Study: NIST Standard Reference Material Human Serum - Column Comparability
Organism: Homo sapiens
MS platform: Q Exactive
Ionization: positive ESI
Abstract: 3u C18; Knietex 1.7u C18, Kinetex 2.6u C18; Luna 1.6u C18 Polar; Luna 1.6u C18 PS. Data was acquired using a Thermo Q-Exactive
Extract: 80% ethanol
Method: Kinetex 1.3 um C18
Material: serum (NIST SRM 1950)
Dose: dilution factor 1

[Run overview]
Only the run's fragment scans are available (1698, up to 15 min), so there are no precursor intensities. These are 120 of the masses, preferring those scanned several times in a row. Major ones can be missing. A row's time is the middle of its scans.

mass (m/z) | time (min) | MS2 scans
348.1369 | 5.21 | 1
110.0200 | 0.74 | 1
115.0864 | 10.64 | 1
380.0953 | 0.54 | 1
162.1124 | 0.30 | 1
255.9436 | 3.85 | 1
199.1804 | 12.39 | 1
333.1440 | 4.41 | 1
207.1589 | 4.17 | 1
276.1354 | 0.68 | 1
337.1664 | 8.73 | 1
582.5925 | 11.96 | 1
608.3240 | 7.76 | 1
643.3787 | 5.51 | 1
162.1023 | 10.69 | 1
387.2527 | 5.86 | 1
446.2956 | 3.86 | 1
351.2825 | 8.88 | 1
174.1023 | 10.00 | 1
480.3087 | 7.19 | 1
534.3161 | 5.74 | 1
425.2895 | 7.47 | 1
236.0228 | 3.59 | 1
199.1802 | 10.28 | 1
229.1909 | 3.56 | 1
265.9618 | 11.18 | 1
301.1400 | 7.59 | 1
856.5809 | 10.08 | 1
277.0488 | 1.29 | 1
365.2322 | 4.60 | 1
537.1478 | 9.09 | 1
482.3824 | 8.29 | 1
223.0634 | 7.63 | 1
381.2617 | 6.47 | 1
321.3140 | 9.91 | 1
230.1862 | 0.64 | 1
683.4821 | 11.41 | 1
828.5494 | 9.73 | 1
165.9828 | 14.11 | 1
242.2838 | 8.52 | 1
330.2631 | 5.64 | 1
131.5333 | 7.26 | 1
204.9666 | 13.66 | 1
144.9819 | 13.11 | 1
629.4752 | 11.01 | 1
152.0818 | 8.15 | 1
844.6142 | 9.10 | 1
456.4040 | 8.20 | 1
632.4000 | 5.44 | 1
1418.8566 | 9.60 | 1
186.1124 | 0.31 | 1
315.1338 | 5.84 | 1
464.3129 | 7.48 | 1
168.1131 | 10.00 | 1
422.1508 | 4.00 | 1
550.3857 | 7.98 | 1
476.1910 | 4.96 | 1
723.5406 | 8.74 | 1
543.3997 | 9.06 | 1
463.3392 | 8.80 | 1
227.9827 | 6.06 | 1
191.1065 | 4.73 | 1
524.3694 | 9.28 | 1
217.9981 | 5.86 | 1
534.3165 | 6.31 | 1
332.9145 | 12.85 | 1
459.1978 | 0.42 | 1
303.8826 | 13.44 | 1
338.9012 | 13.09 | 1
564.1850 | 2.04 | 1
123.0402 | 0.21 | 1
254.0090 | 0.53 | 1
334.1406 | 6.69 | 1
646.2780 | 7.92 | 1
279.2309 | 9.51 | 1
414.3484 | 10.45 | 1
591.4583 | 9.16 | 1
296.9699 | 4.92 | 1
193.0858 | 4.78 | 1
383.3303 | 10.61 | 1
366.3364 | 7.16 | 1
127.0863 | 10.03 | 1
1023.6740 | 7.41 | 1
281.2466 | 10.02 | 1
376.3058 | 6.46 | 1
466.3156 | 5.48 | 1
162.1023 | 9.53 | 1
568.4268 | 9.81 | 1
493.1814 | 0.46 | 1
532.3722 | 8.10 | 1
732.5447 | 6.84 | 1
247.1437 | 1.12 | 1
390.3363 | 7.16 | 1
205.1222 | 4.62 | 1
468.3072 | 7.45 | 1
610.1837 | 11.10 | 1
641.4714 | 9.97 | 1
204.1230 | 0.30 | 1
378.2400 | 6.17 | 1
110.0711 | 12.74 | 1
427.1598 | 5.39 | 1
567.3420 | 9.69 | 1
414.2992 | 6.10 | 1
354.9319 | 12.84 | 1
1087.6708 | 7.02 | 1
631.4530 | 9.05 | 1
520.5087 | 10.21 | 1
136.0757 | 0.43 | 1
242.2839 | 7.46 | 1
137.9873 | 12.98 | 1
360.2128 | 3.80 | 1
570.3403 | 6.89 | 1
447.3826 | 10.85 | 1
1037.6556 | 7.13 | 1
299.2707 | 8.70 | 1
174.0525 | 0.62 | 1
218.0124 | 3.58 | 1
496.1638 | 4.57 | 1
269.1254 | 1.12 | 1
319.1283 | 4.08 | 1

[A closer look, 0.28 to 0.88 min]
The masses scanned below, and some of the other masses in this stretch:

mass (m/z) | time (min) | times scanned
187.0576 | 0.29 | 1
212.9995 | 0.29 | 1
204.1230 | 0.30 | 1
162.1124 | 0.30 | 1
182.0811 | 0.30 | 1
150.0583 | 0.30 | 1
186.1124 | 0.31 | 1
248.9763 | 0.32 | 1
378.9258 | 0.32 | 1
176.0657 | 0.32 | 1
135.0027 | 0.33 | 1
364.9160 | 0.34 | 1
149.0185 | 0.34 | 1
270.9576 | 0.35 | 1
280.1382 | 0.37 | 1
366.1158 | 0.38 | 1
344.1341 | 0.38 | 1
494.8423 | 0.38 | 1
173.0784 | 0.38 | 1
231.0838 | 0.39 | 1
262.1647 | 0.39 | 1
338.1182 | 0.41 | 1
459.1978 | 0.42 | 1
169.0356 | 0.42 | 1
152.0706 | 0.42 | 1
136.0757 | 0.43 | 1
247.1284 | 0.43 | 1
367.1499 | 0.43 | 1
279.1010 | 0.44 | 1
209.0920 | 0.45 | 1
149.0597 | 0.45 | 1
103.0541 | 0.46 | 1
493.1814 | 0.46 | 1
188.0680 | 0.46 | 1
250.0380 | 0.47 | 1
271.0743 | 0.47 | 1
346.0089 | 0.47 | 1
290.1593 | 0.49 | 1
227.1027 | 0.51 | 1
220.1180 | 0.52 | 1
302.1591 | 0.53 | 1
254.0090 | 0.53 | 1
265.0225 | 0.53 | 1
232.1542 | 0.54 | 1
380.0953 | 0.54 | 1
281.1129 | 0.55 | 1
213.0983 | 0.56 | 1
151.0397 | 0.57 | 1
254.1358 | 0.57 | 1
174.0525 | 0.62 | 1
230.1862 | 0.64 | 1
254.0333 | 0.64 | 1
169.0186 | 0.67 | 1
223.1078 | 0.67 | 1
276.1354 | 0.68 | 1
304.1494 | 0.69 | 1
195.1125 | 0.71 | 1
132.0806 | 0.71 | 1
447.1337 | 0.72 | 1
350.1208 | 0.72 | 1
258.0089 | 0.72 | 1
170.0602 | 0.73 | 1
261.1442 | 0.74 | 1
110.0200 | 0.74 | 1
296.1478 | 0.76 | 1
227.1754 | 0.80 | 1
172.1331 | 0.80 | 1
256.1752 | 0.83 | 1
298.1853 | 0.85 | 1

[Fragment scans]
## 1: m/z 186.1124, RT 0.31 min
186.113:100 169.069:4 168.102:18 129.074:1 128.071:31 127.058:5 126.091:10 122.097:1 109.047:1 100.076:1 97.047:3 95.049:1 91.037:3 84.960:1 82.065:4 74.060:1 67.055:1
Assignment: The ion is C9H16NO3+. Estimated probability 1.00.
Assigned peaks: 82.065 C5H8N+; 95.049 C6H7O+ (loss of C3H9NO2); 126.091 C7H12NO+ (loss of C2H4O2); 128.071 C6H10NO2+ (loss of C3H6O); 168.102 C9H14NO2+ (loss of H2O); 186.113 C9H16NO3+ precursor

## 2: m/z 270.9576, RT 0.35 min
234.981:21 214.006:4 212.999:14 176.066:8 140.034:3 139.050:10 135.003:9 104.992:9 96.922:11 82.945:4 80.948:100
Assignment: Reads as inorganic or metal-containing ion. This scan alone may not settle the call. Estimated probability 0.78.

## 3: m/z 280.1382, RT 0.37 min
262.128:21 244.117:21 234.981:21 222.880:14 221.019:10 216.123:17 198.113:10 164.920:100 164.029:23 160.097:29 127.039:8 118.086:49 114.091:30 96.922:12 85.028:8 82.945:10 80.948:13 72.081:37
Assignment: Likely formula C11H21NO7 ([M+H]+, ion C11H22NO7+). Much of the strong signal is not assigned to this ion.

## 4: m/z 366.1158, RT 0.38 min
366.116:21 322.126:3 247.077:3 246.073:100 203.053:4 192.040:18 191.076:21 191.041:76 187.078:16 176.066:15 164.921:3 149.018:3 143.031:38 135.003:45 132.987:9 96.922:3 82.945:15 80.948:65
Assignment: Likely formula C15H21NO8 ([M+Na]+, ion C15H21NNaO8+).

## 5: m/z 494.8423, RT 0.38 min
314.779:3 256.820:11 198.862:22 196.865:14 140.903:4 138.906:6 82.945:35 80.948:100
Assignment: Reads as inorganic or metal-containing ion. Estimated probability 0.80.

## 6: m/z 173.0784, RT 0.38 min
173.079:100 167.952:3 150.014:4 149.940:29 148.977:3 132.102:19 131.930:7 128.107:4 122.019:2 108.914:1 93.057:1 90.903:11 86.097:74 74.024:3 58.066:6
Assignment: Unassigned.

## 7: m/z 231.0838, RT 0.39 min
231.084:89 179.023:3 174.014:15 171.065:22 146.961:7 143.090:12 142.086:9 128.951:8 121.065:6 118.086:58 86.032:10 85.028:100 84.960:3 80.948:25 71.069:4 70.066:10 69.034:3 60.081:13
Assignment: Reads as inorganic or metal-containing ion. This scan alone may not settle the call. Estimated probability 0.78.

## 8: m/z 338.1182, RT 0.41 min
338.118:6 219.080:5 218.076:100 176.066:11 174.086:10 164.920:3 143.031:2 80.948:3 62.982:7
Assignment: Neutral losses: C6H10O5 to 176.066. By mass alone: 174.086 C6H12N3O3+.

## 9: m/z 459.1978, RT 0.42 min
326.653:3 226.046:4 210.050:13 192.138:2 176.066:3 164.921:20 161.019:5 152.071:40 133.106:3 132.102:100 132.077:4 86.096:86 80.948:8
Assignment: Level 4: C21H26N6O6 | [M+H]+.
Assigned peaks: 86.096 C5H12N+; 132.102 C6H14NO2+; 152.071 C8H10NO2+; 161.019 C4H5N2O5+; 210.050 C6H6N6O3+•; 226.046 C8H8N3O5+

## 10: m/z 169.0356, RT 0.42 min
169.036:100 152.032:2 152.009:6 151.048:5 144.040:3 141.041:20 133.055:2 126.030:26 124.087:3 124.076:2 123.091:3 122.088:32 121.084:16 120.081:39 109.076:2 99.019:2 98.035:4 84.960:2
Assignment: [M+H]+ of C5H4N4O3, probably Uric acid, O=c1[nH]c(=O)c2[nH]c(O)nc2[nH]1.

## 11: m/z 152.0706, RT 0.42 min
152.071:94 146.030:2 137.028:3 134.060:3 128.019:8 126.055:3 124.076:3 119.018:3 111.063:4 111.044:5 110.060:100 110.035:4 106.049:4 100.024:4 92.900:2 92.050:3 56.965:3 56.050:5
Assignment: Acetaminophen, CC(=O)Nc1ccc(O)cc1; C8H9NO2, [M+H]+. No standard was run. Estimated probability 0.91.
Assigned peaks: 56.050 C3H6N+ (loss of C5H4O2); 110.060 C6H8NO+ (loss of C2H2O); 111.044 C6H7O2+ (loss of C2H3N); 152.071 C8H10NO2+ precursor
Chance of each structure for C8H9NO2 [M+H]+: 0.91 Acetaminophen, CC(=O)Nc1ccc(O)cc1; 0.09 not listed

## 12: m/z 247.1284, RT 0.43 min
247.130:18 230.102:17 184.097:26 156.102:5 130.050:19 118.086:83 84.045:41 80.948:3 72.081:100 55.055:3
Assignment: [M+H]+ of C10H18N2O5, probably gamma-glutamylvaline, CC(C)C(NC(=O)CCC(N)C(=O)O)C(=O)O. Estimated probability 0.71. Likely class: Carboxylic acids and derivatives.
Assigned peaks: 72.081 C4H10N+ valine immonium; 84.045 C4H6NO+; 118.086 C5H12NO2+; 130.050 C5H8NO3+; 156.102 C8H14NO2+ (loss of C2H5NO3); 184.097 C9H14NO3+ (loss of CH5NO2); 230.102 C10H16NO5+ (loss of NH3); 247.130 C10H19N2O5+ precursor
Chance of each structure for C10H18N2O5 [M+H]+: 0.71 gamma-glutamylvaline, CC(C)C(NC(=O)CCC(N)C(=O)O)C(=O)O; 0.04 2-amino-5-[[(1S)-1-carboxybutyl]amino]-5-oxopentanoic acid, CCCC(NC(=O)CCC(N)C(=O)O)C(=O)O; 0.25 not listed

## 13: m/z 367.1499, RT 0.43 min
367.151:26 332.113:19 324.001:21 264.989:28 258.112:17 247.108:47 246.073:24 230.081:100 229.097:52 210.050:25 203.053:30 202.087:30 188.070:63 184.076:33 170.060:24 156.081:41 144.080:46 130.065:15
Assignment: Ranked ion formulas (unconfirmed): C17H23N2O7+, score 0.80. If right, neutral C17H22N2O7, [M+H]+. Under C17H23N2O7+: assigned product ions: 332.113 C17H18NO6+, 258.112 C15H16NO3+, 247.108 C13H15N2O3+, 230.081 C13H12NO3+, 229.097 C13H13N2O2+, 202.087 C12H12NO2+, 188.070 C11H10NO2+, 184.076 C12H10NO+, 170.060 C11H8NO+, 156.081 C11H10N+, 144.080 C10H10N+, 130.065 C9H8N+. Neutral losses: H2O + NH3 to 332.113.

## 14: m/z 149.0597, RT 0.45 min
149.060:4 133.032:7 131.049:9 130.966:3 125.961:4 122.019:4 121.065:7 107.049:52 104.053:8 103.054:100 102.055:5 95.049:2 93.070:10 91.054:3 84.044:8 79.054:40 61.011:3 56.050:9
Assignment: Likely formula C9H8O2 ([M+H]+, ion C9H9O2+). Estimated probability 0.98.
Assigned peaks: 79.054 C6H7+ (loss of C3H2O2); 93.070 C7H9+ (loss of C2O2); 103.054 C8H7+ (loss of CH2O2); 107.049 C7H7O+ (loss of C2H2O); 121.065 C8H9O+ (loss of CO); 131.049 C9H7O+ (loss of H2O); 149.060 C9H9O2+ precursor

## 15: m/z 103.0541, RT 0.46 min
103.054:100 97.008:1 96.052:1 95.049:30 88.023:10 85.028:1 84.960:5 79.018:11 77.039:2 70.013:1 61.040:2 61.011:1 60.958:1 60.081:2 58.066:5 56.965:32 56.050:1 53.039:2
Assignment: The ion is C8H7+. Possibly formed in the source.

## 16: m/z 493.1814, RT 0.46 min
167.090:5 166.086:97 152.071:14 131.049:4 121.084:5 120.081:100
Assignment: By mass alone: 152.071 C8H10NO2+, 120.081 C8H10N+. Possible markers: 120.081 (phenylalanine immonium).

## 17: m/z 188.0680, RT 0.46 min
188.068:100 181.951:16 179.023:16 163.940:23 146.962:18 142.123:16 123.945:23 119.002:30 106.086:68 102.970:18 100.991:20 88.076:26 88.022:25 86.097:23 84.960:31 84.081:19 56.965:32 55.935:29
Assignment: The ion is C9H11NNaO2+. Another ion of the same compound would help confirm this. Much of the strong signal is not assigned to this ion.

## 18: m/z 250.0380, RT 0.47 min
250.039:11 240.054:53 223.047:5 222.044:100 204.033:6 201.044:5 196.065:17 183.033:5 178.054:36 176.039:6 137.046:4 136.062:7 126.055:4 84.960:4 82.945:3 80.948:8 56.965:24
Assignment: Probably not a sample metabolite as such: calcium adduct ion, CaC10H12NO4+. Estimated probability 0.94.

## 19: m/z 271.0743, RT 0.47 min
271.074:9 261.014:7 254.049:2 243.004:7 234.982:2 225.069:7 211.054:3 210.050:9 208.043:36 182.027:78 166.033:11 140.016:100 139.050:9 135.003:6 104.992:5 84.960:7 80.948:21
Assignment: [M+H]+ of C11H14N2O4S, probably 3-(Cystein-S-yl)paracetamol, CC(=O)Nc1ccc(O)c(SCC(N)C(=O)O)c1. Estimated probability 0.74. Likely class: Carboxylic acids and derivatives.
Assigned peaks: 139.050 C6H7N2O2+; 140.016 C6H6NOS+; 166.033 C8H8NOS+; 182.027 C8H8NO2S+ (loss of C3H7NO2); 208.043 C10H10NO2S+ (loss of CH5NO2); 225.069 C10H13N2O2S+ (loss of CH2O2); 271.074 C11H15N2O4S+ precursor
Chance of each structure for C11H14N2O4S [M+H]+: 0.74 3-(Cystein-S-yl)paracetamol, CC(=O)Nc1ccc(O)c(SCC(N)C(=O)O)c1; 0.26 not listed

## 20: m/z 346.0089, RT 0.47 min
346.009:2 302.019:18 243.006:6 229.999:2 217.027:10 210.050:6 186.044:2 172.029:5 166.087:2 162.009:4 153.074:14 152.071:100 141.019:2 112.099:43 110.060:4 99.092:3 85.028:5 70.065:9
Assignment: Neutral losses: CO2 to 302.019. By mass alone: 70.065 C4H8N+.

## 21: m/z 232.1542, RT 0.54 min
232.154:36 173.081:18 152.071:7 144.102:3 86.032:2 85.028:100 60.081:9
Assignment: Lipid CAR 4:0 (C11H22NO4, [M]+), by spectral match. (acylcarnitine).
Assigned peaks: 60.081 C3H10N+; 85.028 C4H5O2+; 144.102 C7H14NO2+ (loss of C4H8O2); 173.081 C8H13O4+ (loss of C3H9N); 232.154 C11H22NO4+ precursor

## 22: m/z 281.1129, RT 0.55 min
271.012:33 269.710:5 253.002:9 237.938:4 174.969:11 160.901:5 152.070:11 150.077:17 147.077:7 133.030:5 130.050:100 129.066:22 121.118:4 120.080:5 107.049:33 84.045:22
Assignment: Likely formula C13H16N2O5 ([M+H]+, ion C13H17N2O5+). Estimated probability 0.95.
Assigned peaks: 84.045 C4H6NO+; 107.049 C7H7O+; 120.080 C8H10N+; 129.066 C5H9N2O2+; 130.050 C5H8NO3+; 147.077 C5H11N2O3+; 152.070 C8H10NO2+
Chance of each structure for C13H16N2O5 [M+H]+: 0.21 NC(=O)CCC(NC(=O)Cc1ccc(O)cc1)C(=O)O (in silico); 0.08 3-hydroxyphenylacetoylglutamine, NC(=O)CCC(NC(=O)Cc1cccc(O)c1)C(=O)O; 0.71 not listed

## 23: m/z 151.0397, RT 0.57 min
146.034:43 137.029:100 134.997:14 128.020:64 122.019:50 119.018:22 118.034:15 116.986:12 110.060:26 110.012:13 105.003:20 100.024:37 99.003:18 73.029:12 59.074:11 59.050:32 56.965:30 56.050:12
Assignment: By mass alone: 73.029 C3H5O2+.

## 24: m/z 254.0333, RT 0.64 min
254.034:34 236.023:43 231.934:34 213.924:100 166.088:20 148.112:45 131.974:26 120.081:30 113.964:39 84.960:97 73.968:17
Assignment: Reads as inorganic or metal-containing ion. Estimated probability 0.65.

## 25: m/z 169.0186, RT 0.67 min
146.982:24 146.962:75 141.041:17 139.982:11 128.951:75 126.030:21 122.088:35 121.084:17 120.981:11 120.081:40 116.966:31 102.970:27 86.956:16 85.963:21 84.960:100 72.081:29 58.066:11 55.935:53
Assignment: Reads as inorganic or metal-containing ion. Estimated probability 0.80.

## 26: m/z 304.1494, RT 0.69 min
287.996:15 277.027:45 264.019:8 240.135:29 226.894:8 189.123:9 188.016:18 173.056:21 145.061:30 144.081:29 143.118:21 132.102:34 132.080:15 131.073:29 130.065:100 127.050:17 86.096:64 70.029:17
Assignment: Likely formula C12H21N3O6 ([M+H]+, ion C12H22N3O6+). Estimated probability 0.97.
Assigned peaks: 70.029 C3H4NO+; 86.096 C5H12N+; 127.050 C5H7N2O2+; 130.065 C9H8N+; 131.073 C9H9N+•; 132.080 C9H10N+; 132.102 C6H14NO2+; 143.118 C7H15N2O+; 144.081 C10H10N+; 145.061 C5H9N2O3+; 173.056 C6H9N2O4+; 189.123 C8H17N2O3+; 240.135 C11H18N3O3+ (loss of CH2O2 + H2O)
Chance of each structure for C12H21N3O6 [M+H]+: 0.11 Asp-Gly-Leu, CC(C)CC(NC(=O)CNC(=O)C(N)CC(=O)O)C(=O)O; 0.06 Asp-Gly-Ile, CCC(C)C(NC(=O)CNC(=O)C(N)CC(=O)O)C(=O)O; 0.83 not listed

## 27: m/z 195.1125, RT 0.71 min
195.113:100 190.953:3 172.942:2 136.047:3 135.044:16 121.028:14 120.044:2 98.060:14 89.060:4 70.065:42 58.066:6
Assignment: Likely formula C10H14N2O2 ([M+H]+, ion C10H15N2O2+). Estimated probability 0.92.
Assigned peaks: 58.066 C3H8N+; 70.065 C4H8N+; 98.060 C5H8NO+ (loss of C5H7NO); 120.044 C7H6NO+ (loss of C3H9NO); 121.028 C7H5O2+ (loss of C3H10N2); 135.044 C8H7O2+ (loss of C2H8N2); 195.113 C10H15N2O2+ precursor
Chance of each structure for C10H14N2O2 [M+H]+: 0.53 O=C1C2CCCN2C(=O)C2CCCN12; 0.03 C=CCC1NC(=O)C2CCCN2C1=O; 0.44 not listed

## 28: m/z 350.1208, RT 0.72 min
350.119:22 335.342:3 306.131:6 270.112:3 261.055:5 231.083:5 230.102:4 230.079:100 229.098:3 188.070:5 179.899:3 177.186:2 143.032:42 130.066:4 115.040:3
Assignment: Likely formula C15H21NO7 ([M+Na]+, ion C15H21NNaO7+). Estimated probability 0.98. Likely class: Carboxylic acids and derivatives.
Assigned peaks: 143.032 C4H8NaO4+; 188.070 C11H10NO2+; 230.079 C11H13NNaO3+; 306.131 C14H21NNaO5+ (loss of CO2); 350.119 C15H21NNaO7+ precursor
Chance of each structure for C15H21NO7 [M+Na]+: 0.15 O=CC(NC(Cc1ccccc1)C(=O)O)C(O)C(O)C(O)CO; 0.85 not listed

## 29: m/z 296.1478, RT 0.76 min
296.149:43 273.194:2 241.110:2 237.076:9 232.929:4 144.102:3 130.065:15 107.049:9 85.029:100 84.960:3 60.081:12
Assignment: The ion is C15H22NO5+. Estimated probability 1.00. Likely class: Fatty Acyls.
Assigned peaks: 60.081 C3H10N+; 85.029 C4H5O2+; 107.049 C7H7O+; 130.065 C9H8N+; 237.076 C12H13O5+ (loss of C3H9N); 296.149 C15H22NO5+ precursor
Chance of each structure for C15H21NO5 [M+H]+: 0.28 4-hydroxyphenylacetoylcarnitine, C[N+](C)(C)CC(CC(=O)[O-])OC(=O)Cc1ccc(O)cc1; 0.03 C[N+](C)(C)CC(CC(=O)[O-])OC(=O)Cc1cccc(O)c1 (in silico); 0.69 not listed

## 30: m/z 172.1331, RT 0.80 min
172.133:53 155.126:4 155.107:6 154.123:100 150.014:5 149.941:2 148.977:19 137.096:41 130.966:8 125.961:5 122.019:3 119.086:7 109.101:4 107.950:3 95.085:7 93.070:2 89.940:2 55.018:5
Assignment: [M+H]+ of gabapentin (C9H17NO2); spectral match. NCC1(CC(=O)O)CCCCC1 No standard was run, so an isomer is possible. (Organic acids and derivatives > Carboxylic acids and derivatives).
Assigned peaks: 55.018 C3H3O+; 93.070 C7H9+; 95.085 C7H11+ (loss of C2H7NO2); 109.101 C8H13+ (loss of CH5NO2); 119.086 C9H11+ (loss of 2 H2O + NH3); 137.096 C9H13O+ (loss of H2O + NH3); 154.123 C9H16NO+ (loss of H2O); 155.107 C9H15O2+ (loss of NH3); 172.133 C9H18NO2+ precursor

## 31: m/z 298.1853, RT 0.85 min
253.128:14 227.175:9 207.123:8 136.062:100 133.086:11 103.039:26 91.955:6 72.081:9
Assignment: Neutral losses: C2H7N to 253.128. By mass alone: 136.062 C5H6N5+, 133.086 C6H13O3+, 72.081 C4H10N+. Possible markers: 136.062 (protonated adenine).

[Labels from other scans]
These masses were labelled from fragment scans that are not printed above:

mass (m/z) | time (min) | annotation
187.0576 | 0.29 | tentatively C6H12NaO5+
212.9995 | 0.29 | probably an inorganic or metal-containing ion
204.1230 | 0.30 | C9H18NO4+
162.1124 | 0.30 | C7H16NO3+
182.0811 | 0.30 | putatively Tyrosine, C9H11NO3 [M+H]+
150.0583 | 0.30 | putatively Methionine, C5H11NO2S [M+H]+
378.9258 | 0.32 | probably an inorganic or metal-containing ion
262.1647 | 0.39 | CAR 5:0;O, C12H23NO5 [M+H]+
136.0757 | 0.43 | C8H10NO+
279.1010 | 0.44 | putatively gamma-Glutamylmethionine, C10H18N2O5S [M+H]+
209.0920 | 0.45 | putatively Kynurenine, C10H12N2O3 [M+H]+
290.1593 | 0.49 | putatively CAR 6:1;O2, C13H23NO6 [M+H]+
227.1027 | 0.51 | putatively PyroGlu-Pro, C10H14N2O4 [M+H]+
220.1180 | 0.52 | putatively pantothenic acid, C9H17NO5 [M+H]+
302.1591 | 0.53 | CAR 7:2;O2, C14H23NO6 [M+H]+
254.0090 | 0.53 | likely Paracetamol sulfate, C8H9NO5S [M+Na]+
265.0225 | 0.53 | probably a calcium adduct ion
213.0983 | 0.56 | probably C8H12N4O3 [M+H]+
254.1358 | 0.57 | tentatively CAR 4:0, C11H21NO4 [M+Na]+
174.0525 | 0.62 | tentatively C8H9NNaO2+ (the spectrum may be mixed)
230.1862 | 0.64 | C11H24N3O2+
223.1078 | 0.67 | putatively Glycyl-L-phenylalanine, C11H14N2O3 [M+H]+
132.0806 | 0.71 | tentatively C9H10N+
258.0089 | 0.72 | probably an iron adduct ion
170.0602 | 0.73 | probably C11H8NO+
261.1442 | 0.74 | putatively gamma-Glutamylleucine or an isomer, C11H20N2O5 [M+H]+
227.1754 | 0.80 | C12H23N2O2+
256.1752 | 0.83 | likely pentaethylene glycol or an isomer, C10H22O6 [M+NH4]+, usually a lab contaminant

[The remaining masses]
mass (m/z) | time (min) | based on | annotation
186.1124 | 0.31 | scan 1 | C9H16NO3+
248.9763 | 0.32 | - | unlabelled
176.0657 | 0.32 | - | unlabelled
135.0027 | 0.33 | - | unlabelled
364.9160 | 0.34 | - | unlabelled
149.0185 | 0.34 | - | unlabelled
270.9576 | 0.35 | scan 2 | probably an inorganic or metal-containing ion
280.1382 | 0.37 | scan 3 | probably C11H21NO7 [M+H]+ (the spectrum may be mixed)
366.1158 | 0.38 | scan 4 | probably C15H21NO8 [M+Na]+
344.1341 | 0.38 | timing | probably [M+H]+ of the molecule that gives 366.1158 (C15H21NO8)
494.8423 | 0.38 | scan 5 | probably an inorganic or metal-containing ion
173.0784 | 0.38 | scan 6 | unlabelled
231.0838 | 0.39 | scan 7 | probably an inorganic or metal-containing ion
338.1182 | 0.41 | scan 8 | unlabelled
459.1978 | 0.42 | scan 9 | probably C21H26N6O6 [M+H]+
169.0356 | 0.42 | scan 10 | likely Uric acid, C5H4N4O3 [M+H]+
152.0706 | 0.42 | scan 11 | Acetaminophen, C8H9NO2 [M+H]+
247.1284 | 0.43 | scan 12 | likely gamma-glutamylvaline, C10H18N2O5 [M+H]+
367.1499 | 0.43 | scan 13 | unlabelled
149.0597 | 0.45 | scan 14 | probably C9H8O2 [M+H]+
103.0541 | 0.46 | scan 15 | probably C8H7+
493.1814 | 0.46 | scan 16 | unlabelled
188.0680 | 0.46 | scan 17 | probably C9H11NNaO2+ (the spectrum may be mixed)
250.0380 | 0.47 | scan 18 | probably a calcium adduct ion
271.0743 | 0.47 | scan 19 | likely 3-(Cystein-S-yl)paracetamol, C11H14N2O4S [M+H]+
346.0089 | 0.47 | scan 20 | unlabelled
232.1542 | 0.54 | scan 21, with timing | putatively CAR 4:0, C11H22NO4 [M]+, though it may just be [M+H]+ of the molecule that gives 254.1358 (tentatively CAR 4:0)
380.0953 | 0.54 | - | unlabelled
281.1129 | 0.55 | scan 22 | probably C13H16N2O5 [M+H]+
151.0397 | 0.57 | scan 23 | unlabelled
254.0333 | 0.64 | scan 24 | probably an inorganic or metal-containing ion
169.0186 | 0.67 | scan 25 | probably an inorganic or metal-containing ion
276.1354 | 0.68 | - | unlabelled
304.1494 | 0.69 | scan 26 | probably C12H21N3O6 [M+H]+
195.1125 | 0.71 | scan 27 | probably C10H14N2O2 [M+H]+
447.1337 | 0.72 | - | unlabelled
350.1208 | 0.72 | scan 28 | probably C15H21NO7 [M+Na]+
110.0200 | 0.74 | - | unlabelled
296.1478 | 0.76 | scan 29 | C15H22NO5+
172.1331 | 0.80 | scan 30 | putatively gabapentin, C9H17NO2 [M+H]+
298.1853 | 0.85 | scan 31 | unlabelled

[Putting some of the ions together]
- At 0.38 min, 2 masses probably come from one molecule, C15H21NO8: 366.1158 [M+Na]+ and 344.1341 [M+H]+.